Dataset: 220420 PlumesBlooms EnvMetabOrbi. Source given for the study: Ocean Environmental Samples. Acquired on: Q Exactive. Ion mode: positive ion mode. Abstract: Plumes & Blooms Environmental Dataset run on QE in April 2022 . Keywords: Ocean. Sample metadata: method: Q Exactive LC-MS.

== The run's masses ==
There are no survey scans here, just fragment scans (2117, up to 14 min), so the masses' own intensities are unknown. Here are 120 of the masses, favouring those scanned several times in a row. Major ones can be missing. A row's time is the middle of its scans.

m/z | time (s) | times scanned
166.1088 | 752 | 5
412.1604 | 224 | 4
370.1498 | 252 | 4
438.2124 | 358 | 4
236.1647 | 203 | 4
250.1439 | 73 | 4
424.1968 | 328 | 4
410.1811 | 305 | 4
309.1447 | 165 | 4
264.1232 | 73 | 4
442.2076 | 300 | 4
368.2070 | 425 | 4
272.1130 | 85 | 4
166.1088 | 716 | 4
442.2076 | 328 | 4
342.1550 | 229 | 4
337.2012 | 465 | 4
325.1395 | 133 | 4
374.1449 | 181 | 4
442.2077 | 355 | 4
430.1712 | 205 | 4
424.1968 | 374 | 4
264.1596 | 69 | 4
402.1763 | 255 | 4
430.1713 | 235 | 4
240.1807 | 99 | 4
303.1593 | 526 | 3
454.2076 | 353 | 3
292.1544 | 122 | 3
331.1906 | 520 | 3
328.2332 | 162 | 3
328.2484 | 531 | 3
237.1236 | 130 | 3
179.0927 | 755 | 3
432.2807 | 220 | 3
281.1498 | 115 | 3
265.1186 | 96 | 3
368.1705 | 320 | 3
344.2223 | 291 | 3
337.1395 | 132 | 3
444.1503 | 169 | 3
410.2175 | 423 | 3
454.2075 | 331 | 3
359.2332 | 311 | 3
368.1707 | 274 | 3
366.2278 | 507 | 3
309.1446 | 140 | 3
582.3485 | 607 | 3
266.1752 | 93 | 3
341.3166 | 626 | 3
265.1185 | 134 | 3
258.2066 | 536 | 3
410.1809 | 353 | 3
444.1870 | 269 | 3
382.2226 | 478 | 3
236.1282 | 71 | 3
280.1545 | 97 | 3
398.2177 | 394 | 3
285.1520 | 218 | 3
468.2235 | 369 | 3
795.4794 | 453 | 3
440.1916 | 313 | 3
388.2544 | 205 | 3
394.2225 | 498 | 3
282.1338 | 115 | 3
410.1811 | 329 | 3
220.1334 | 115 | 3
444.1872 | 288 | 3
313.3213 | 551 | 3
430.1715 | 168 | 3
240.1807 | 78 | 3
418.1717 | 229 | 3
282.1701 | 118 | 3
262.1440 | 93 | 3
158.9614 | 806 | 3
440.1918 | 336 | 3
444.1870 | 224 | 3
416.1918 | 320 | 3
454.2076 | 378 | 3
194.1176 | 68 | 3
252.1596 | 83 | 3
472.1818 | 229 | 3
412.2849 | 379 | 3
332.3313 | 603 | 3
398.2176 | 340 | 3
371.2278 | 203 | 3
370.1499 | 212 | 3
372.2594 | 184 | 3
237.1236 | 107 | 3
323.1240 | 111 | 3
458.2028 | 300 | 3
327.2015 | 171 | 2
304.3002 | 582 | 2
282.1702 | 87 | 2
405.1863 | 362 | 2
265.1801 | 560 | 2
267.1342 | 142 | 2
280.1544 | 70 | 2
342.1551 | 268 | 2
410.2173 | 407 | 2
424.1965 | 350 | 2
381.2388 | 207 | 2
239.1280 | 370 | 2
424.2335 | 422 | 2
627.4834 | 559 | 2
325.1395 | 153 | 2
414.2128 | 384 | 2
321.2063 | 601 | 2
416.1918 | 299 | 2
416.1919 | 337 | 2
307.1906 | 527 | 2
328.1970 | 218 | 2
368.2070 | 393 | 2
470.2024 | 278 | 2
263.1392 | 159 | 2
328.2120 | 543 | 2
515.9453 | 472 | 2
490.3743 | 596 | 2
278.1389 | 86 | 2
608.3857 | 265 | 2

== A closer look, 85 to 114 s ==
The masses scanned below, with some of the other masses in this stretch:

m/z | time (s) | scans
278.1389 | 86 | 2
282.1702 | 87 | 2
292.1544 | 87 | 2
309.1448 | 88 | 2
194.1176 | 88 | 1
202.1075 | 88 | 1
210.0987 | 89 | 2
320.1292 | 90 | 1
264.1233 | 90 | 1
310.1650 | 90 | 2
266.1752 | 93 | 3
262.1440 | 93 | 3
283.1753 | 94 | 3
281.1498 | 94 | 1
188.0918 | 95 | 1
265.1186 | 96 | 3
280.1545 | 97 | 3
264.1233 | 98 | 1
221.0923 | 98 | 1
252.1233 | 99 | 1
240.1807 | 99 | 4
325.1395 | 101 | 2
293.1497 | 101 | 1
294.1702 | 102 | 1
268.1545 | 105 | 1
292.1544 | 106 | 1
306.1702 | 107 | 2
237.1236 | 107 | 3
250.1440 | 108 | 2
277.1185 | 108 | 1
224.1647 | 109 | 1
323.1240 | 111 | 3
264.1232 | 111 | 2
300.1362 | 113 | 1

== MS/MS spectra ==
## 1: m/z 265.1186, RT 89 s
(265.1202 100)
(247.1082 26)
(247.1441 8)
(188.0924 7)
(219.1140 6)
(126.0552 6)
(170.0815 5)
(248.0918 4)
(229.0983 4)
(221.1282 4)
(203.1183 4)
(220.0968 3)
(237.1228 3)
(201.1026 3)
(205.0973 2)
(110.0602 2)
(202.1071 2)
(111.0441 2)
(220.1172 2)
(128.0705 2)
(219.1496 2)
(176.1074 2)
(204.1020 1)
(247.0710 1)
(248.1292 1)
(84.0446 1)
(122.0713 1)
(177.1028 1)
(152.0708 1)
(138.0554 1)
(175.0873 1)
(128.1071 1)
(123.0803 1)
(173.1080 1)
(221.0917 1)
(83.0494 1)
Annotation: Neutral losses: NH3 to 248.0918, H2O to 247.1082, 2 H2O to 229.0983, CH2O2 to 219.1140. By mass alone: 170.0815 C8H12NO3+, 128.0705 C6H10NO2+, 126.0552 C6H8NO2+, 111.0441 C6H7O2+, 110.0602 C6H8NO+.

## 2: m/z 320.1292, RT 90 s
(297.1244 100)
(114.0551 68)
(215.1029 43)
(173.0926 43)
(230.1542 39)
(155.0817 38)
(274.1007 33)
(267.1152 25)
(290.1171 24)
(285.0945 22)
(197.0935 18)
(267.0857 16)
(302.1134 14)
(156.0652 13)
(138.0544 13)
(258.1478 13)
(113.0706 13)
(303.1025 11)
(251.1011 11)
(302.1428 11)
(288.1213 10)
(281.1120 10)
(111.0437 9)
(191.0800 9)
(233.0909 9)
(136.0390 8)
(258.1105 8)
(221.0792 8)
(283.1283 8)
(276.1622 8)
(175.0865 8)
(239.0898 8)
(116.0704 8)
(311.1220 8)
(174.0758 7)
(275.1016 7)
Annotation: Neutral losses: NH3 to 303.1025. By mass alone: 173.0926 C7H13N2O3+, 155.0817 C7H11N2O2+, 136.0390 C7H6NO2+, 116.0704 C5H10NO2+, 114.0551 C5H8NO2+, 113.0706 C5H9N2O+, 111.0437 C6H7O2+.

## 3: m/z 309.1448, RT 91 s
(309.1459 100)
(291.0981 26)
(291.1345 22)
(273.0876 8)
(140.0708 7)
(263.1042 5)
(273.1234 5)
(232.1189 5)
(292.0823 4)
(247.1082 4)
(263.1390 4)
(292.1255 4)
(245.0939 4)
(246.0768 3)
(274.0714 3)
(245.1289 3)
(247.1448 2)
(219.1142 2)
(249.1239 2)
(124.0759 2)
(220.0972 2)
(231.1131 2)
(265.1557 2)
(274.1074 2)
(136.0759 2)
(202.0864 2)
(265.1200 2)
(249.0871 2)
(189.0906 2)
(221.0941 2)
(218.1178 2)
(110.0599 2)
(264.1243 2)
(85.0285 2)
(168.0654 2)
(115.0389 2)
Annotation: Tentative composition C15H21N2O5+.

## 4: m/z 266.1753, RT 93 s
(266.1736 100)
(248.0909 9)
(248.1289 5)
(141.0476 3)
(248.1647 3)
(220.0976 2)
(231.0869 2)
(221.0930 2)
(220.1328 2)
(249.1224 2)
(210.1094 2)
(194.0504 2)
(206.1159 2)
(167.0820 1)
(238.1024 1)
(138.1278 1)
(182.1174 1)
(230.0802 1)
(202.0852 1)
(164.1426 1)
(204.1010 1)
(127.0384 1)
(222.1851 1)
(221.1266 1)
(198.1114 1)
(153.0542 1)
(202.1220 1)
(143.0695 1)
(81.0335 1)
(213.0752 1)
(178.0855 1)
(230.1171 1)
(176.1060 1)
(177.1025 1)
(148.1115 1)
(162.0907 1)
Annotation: Neutral losses: H2O to 248.1647, CO2 to 222.1851, C2H6O to 220.1328. By mass alone: 138.1278 C9H16N+, 81.0335 C5H5O+.

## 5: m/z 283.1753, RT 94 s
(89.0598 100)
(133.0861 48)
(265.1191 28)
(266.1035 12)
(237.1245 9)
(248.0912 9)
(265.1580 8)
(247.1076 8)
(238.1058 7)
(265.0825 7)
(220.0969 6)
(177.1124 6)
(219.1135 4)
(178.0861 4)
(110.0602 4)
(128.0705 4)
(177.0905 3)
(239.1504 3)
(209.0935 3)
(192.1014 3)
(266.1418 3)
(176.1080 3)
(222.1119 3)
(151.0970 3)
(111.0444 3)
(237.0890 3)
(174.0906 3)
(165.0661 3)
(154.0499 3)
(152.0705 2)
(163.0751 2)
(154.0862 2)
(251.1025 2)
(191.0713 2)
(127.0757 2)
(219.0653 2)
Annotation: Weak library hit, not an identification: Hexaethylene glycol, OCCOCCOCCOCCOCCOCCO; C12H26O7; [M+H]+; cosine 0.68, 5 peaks. Ranked ion formulas (unconfirmed): C12H27O7+, score 0.12. By mass alone: 133.0861 C6H13O3+, 89.0598 C4H9O2+. Possible markers: 133.0861 (polyethylene glycol unit), 89.0598 (polyethylene glycol unit).

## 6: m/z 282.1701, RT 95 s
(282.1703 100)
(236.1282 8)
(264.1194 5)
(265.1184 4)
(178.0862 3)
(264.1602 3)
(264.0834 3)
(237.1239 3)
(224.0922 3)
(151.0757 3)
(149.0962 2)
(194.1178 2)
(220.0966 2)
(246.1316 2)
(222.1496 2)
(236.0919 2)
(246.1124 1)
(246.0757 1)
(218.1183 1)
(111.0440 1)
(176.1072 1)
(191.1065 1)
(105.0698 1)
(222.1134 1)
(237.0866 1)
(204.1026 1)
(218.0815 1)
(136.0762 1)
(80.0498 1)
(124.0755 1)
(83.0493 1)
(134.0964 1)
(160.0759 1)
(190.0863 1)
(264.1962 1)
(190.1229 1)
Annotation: Ion C15H24NO4+, likely [M+H]+ of C15H23NO4; structure open.
Peak formulas, by exact mass:
  80.0498: C5H6N+
  83.0493: C5H7O+ (loss of C10H17NO3)
  105.0698: C8H9+ (loss of C7H15NO4)
  111.0440: C6H7O2+ (loss of C9H17NO2)
  124.0755: C7H10NO+ (loss of C8H14O3)
  134.0964: C9H12N+ (loss of C6H12O4)
  136.0762: C8H10NO+ (loss of C7H14O3)
  149.0962: C10H13O+ (loss of C5H11NO3)
  151.0757: C9H11O2+ (loss of C6H13NO2)
  176.1072: C11H14NO+ (loss of C4H10O3)
  178.0862: C10H12NO2+ (loss of C5H12O2)
  190.1229: C12H16NO+ (loss of C3H8O3)
  191.1065: C12H15O2+ (loss of C3H9NO2)
  194.1178: C11H16NO2+ (loss of C4H8O2)
  204.1026: C12H14NO2+
  218.1183: C13H16NO2+
  220.0966: C12H14NO3+
  222.1134: C12H16NO3+ (loss of C3H8O)
  222.1496: C13H20NO2+ (loss of C2H4O2)
  224.0922: C11H14NO4+ (loss of C4H10)
  236.1282: C13H18NO3+ (loss of C2H6O)
  264.1602: C15H22NO3+ (loss of H2O)
  282.1703: C15H24NO4+ (precursor)

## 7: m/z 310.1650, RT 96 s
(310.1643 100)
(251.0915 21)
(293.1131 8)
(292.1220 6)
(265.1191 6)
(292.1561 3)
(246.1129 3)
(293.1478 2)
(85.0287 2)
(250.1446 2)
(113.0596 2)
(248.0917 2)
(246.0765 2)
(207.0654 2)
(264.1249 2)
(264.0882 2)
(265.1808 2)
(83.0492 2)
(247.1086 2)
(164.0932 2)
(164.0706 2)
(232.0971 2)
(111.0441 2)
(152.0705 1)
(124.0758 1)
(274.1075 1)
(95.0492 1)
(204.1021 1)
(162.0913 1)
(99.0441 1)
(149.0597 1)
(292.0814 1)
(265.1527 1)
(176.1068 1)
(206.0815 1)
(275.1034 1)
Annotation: Tentative composition C16H24NO5+.

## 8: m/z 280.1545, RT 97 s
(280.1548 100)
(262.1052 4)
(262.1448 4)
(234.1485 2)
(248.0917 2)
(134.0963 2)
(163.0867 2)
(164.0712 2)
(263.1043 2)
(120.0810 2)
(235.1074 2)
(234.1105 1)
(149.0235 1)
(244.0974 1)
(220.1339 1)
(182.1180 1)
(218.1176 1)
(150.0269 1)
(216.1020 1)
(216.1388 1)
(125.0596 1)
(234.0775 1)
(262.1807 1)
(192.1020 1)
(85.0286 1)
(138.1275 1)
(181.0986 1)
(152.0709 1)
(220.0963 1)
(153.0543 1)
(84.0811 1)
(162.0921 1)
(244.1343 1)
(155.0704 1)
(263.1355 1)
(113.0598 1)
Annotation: Tentative composition C15H22NO4+.
Peak formulas, by exact mass:
  84.0811: C5H10N+ (loss of C10H12O4)
  85.0286: C4H5O2+ (loss of C11H17NO2)
  113.0598: C6H9O2+ (loss of C9H13NO2)
  120.0810: C8H10N+ (loss of C7H12O4)
  125.0596: C7H9O2+ (loss of C8H13NO2)
  134.0963: C9H12N+ (loss of C6H10O4)
  138.1275: C9H16N+ (loss of C6H6O4)
  149.0235: C8H5O3+ (loss of C7H17NO)
  152.0709: C8H10NO2+ (loss of C7H12O2)
  153.0543: C8H9O3+ (loss of C7H13NO)
  155.0704: C8H11O3+ (loss of C7H11NO)
  162.0921: C10H12NO+ (loss of C5H10O3)
  164.0712: C9H10NO2+ (loss of C6H12O2)
  182.1180: C10H16NO2+ (loss of C5H6O2)
  192.1020: C11H14NO2+ (loss of C4H8O2)
  216.1020: C13H14NO2+
  216.1388: C14H18NO+ (loss of CH2O2 + H2O)
  218.1176: C13H16NO2+ (loss of C2H6O2)
  220.0963: C12H14NO3+ (loss of C3H8O)
  220.1339: C13H18NO2+ (loss of C2H4O2)
  234.1485: C14H20NO2+ (loss of CH2O2)
  244.1343: C15H18NO2+ (loss of 2 H2O)
  262.1448: C15H20NO3+ (loss of H2O)
  280.1548: C15H22NO4+ (precursor)

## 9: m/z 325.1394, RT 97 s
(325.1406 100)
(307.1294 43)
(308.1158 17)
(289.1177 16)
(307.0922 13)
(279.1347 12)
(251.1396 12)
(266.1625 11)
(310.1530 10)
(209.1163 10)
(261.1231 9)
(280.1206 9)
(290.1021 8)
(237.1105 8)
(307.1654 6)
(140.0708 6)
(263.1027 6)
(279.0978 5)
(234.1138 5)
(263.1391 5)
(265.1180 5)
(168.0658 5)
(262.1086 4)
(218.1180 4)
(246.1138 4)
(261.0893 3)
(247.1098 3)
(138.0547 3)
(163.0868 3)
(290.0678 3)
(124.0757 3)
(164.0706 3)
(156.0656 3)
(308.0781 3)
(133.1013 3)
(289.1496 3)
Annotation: Ion C15H21N2O6+, likely [M+H]+ of C15H20N2O6; structure open.
Peak formulas, by exact mass:
  124.0757: C7H10NO+
  133.1013: C10H13+ (loss of C5H8N2O6)
  138.0547: C7H8NO2+ (loss of C8H13NO4)
  140.0708: C7H10NO2+ (loss of C8H11NO4)
  156.0656: C7H10NO3+ (loss of C8H11NO3)
  163.0868: C9H11N2O+ (loss of C6H10O5)
  164.0706: C9H10NO2+ (loss of C6H11NO4)
  168.0658: C8H10NO3+ (loss of C7H11NO3)
  218.1180: C13H16NO2+ (loss of C2H5NO4)
  251.1396: C13H19N2O3+ (loss of C2H2O3)
  261.1231: C14H17N2O3+ (loss of CH2O2 + H2O)
  262.1086: C14H16NO4+ (loss of CH5NO2)
  263.1027: C13H15N2O4+ (loss of C2H6O2)
  263.1391: C14H19N2O3+ (loss of CH2O3)
  265.1180: C13H17N2O4+ (loss of C2H4O2)
  279.0978: C13H15N2O5+ (loss of C2H6O)
  279.1347: C14H19N2O4+ (loss of CH2O2)
  289.1177: C15H17N2O4+ (loss of 2 H2O)
  290.1021: C15H16NO5+ (loss of H2O + NH3)
  307.1294: C15H19N2O5+ (loss of H2O)
  325.1406: C15H21N2O6+ (precursor)

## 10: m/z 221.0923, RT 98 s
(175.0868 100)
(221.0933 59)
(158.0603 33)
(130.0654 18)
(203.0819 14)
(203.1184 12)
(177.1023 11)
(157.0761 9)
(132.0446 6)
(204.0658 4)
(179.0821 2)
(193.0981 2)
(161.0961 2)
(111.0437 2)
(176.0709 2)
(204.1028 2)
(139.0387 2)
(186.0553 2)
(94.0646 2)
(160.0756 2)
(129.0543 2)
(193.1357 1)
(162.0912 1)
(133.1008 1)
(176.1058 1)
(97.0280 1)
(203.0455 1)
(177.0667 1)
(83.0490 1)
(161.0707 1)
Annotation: Tentatively Oxindolylalanine, NC(CC1C(=O)Nc2ccccc21)C(=O)O (C11H12N2O3, [M+H]+).
Peak formulas, by exact mass:
  130.0654: C9H8N+ (loss of C2H5NO3)
  132.0446: C8H6NO+ (loss of C3H7NO2)
  157.0761: C10H9N2+ (loss of CH2O2 + H2O)
  158.0603: C10H8NO+ (loss of CH5NO2)
  175.0868: C10H11N2O+ (loss of CH2O2)
  177.1023: C10H13N2O+ (loss of CO2)
  203.0819: C11H11N2O2+ (loss of H2O)
  204.0658: C11H10NO3+ (loss of NH3)
  221.0933: C11H13N2O3+ (precursor)
Structure candidates for C11H12N2O3 [M+H]+, most likely first:
  Oxindolylalanine, NC(CC1C(=O)Nc2ccccc21)C(=O)O (62%)
  O=C(O)C1CC2c3ccccc3NOC2N1 (4%)
  2-(3-amino-2-oxo-3,4-dihydro-1H-quinolin-4-yl)acetic acid, NC1C(=O)Nc2ccccc2C1CC(=O)O (4%)
  O=C(O)C1CC2(O)c3ccccc3NC2N1 (3%)
  something else (27%)

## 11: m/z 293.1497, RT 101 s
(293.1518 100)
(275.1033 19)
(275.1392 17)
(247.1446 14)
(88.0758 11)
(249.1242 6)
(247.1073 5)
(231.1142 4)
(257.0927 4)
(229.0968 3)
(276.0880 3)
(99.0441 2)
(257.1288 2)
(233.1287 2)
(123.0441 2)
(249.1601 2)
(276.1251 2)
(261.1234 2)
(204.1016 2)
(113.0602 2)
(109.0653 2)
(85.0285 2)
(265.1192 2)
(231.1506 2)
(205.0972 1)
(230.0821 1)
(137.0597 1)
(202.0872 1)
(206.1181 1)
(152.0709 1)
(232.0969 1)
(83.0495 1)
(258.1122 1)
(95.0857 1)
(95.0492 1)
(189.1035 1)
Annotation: Neutral losses: H2O to 275.1392, 2 H2O to 257.1288, CH2O2 to 247.1446, C2H6O to 247.1073. By mass alone: 152.0709 C8H10NO2+, 123.0441 C7H7O2+, 113.0602 C6H9O2+, 109.0653 C7H9O+, 99.0441 C5H7O2+, 95.0857 C7H11+, 95.0492 C6H7O+, 88.0758 C4H10NO+, 85.0285 C4H5O2+, 83.0495 C5H7O+.

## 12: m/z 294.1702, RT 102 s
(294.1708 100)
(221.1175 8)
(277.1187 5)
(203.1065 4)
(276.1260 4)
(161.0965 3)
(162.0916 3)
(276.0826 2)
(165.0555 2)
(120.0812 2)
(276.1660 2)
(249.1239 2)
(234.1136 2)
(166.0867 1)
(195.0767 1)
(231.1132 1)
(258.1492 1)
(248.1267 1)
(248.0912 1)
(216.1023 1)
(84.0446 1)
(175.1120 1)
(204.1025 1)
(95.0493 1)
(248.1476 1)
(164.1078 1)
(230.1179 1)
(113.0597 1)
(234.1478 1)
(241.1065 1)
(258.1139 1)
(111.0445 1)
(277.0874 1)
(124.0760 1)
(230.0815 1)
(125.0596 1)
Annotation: Tentative composition C16H24NO4+.
Peak formulas, by exact mass:
  84.0446: C4H6NO+
  95.0493: C6H7O+ (loss of C10H17NO3)
  111.0445: C6H7O2+ (loss of C10H17NO2)
  113.0597: C6H9O2+ (loss of C10H15NO2)
  120.0812: C8H10N+ (loss of C8H14O4)
  124.0760: C7H10NO+ (loss of C9H14O3)
  125.0596: C7H9O2+ (loss of C9H15NO2)
  161.0965: C11H13O+ (loss of C5H11NO3)
  162.0916: C10H12NO+ (loss of C6H12O3)
  164.1078: C10H14NO+ (loss of C6H10O3)
  165.0555: C9H9O3+ (loss of C7H15NO)
  166.0867: C9H12NO2+ (loss of C7H12O2)
  175.1120: C12H15O+ (loss of C4H9NO3)
  203.1065: C13H15O2+ (loss of C3H9NO2)
  204.1025: C12H14NO2+ (loss of C4H10O2)
  216.1023: C13H14NO2+
  221.1175: C13H17O3+ (loss of C3H7NO)
  230.1179: C14H16NO2+
  234.1136: C13H16NO3+ (loss of C3H8O)
  258.1492: C16H20NO2+ (loss of 2 H2O)
  294.1708: C16H24NO4+ (precursor)

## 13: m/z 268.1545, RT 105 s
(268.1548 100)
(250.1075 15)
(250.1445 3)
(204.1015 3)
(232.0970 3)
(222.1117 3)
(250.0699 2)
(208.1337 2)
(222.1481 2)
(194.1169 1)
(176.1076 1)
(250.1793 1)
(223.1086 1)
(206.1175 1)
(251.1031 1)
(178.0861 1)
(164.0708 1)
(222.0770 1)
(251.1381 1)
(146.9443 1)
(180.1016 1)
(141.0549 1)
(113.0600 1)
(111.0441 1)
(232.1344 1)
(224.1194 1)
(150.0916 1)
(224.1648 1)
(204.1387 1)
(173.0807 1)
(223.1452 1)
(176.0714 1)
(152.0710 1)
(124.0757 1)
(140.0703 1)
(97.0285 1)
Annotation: Ion formula C14H22NO4+; adduct and structure open.

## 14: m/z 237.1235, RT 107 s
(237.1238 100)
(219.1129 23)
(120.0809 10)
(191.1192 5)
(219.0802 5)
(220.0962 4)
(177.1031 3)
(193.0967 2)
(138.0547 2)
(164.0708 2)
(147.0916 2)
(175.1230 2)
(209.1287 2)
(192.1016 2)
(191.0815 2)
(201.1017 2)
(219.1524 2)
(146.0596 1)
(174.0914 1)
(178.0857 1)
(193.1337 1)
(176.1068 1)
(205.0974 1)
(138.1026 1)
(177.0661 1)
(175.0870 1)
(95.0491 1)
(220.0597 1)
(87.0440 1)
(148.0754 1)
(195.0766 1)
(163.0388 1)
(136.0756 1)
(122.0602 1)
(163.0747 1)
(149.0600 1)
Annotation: Tentative composition C12H17N2O3+.
Peak formulas, by exact mass:
  87.0440: C4H7O2+ (loss of C8H10N2O)
  95.0491: C6H7O+ (loss of C6H10N2O2)
  120.0809: C8H10N+ (loss of C4H7NO3)
  122.0602: C7H8NO+ (loss of C5H9NO2)
  136.0756: C8H10NO+ (loss of C4H7NO2)
  138.0547: C7H8NO2+ (loss of C5H9NO)
  146.0596: C9H8NO+ (loss of C3H9NO2)
  147.0916: C9H11N2+ (loss of C3H6O3)
  148.0754: C9H10NO+ (loss of C3H7NO2)
  149.0600: C9H9O2+ (loss of C3H8N2O)
  163.0388: C9H7O3+ (loss of C3H10N2)
  163.0747: C10H11O2+ (loss of C2H6N2O)
  164.0708: C9H10NO2+ (loss of C3H7NO)
  174.0914: C11H12NO+ (loss of CH5NO2)
  175.0870: C10H11N2O+ (loss of C2H6O2)
  175.1230: C11H15N2+ (loss of CH2O3)
  176.1068: C11H14NO+ (loss of CH3NO2)
  177.0661: C9H9N2O2+ (loss of C3H8O)
  177.1031: C10H13N2O+ (loss of C2H4O2)
  178.0857: C10H12NO2+ (loss of C2H5NO)
  191.0815: C10H11N2O2+ (loss of C2H6O)
  192.1016: C11H14NO2+ (loss of CH3NO)
  193.0967: C10H13N2O2+ (loss of C2H4O)
  193.1337: C11H17N2O+ (loss of CO2)
  195.0766: C9H11N2O3+ (loss of C3H6)
  201.1017: C12H13N2O+ (loss of 2 H2O)
  205.0974: C11H13N2O2+ (loss of CH4O)
  209.1287: C11H17N2O2+ (loss of CO)
  219.1129: C12H15N2O2+ (loss of H2O)
  220.0962: C12H14NO3+ (loss of NH3)
  237.1238: C12H17N2O3+ (precursor)

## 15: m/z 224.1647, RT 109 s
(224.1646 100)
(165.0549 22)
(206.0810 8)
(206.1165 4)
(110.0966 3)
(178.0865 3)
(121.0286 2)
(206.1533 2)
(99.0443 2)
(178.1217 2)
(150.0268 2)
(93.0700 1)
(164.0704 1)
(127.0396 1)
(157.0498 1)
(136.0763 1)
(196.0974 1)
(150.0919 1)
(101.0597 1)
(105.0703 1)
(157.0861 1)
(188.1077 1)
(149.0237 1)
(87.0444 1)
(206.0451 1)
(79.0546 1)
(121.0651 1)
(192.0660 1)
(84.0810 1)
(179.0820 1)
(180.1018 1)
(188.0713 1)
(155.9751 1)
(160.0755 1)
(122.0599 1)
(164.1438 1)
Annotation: Tentative composition C13H22NO2+. This spectrum alone may not be enough to confirm it.

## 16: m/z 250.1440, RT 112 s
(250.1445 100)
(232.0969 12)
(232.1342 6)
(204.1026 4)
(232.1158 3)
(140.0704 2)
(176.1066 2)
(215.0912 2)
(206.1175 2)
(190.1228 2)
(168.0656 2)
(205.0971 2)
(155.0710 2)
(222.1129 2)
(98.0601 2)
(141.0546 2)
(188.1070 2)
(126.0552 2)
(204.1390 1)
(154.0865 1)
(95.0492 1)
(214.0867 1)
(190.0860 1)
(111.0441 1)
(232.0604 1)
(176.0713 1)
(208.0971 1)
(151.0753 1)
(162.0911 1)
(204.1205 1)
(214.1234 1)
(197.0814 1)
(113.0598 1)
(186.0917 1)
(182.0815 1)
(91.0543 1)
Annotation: Ion formula C14H20NO3+; adduct and structure open.
Peak formulas, by exact mass:
  91.0543: C7H7+ (loss of C7H13NO3)
  95.0492: C6H7O+ (loss of C8H13NO2)
  98.0601: C5H8NO+ (loss of C9H12O2)
  111.0441: C6H7O2+ (loss of C8H13NO)
  113.0598: C6H9O2+ (loss of C8H11NO)
  126.0552: C6H8NO2+ (loss of C8H12O)
  140.0704: C7H10NO2+ (loss of C7H10O)
  141.0546: C7H9O3+ (loss of C7H11N)
  151.0753: C9H11O2+ (loss of C5H9NO)
  154.0865: C8H12NO2+ (loss of C6H8O)
  155.0710: C8H11O3+ (loss of C6H9N)
  162.0911: C10H12NO+ (loss of C4H8O2)
  168.0656: C8H10NO3+ (loss of C6H10)
  176.0713: C10H10NO2+ (loss of C4H10O)
  176.1066: C11H14NO+ (loss of C3H6O2)
  182.0815: C9H12NO3+ (loss of C5H8)
  186.0917: C12H12NO+
  188.1070: C12H14NO+ (loss of C2H6O2)
  190.0860: C11H12NO2+ (loss of C3H8O)
  190.1228: C12H16NO+ (loss of C2H4O2)
  204.1026: C12H14NO2+ (loss of C2H6O)
  204.1390: C13H18NO+ (loss of CH2O2)
  206.1175: C12H16NO2+ (loss of C2H4O)
  208.0971: C11H14NO3+ (loss of C3H6)
  214.1234: C14H16NO+ (loss of 2 H2O)
  222.1129: C12H16NO3+ (loss of C2H4)
  232.1342: C14H18NO2+ (loss of H2O)
  250.1445: C14H20NO3+ (precursor)

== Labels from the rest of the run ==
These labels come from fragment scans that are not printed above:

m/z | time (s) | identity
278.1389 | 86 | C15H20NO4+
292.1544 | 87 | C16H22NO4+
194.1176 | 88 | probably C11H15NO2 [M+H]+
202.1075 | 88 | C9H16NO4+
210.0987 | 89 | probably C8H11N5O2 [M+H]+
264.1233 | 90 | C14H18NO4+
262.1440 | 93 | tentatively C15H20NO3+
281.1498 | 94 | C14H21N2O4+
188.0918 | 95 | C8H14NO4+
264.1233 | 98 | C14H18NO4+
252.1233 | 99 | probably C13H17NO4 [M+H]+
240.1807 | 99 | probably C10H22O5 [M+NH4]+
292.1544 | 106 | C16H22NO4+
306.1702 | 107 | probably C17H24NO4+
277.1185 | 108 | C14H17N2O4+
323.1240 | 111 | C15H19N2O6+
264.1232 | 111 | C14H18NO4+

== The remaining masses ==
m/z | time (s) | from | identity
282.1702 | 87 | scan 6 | probably C15H23NO4 [M+H]+
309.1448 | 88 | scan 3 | tentatively C15H21N2O5+
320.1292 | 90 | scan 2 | unlabelled
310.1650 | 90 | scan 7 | tentatively C16H24NO5+
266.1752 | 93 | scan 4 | unlabelled
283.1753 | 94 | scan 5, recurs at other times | unlabelled (perhaps background, or a peak's tail)
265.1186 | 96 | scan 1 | unlabelled
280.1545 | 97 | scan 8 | tentatively C15H22NO4+
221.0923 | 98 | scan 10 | tentatively Oxindolylalanine, C11H12N2O3 [M+H]+
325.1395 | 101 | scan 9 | probably C15H20N2O6 [M+H]+
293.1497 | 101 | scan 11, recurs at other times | unlabelled (perhaps background, or a peak's tail)
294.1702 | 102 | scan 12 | tentatively C16H24NO4+
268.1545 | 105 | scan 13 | probably C14H22NO4+
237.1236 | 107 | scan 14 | tentatively C12H17N2O3+
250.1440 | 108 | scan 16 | C14H20NO3+
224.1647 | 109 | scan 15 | tentatively C13H22NO2+
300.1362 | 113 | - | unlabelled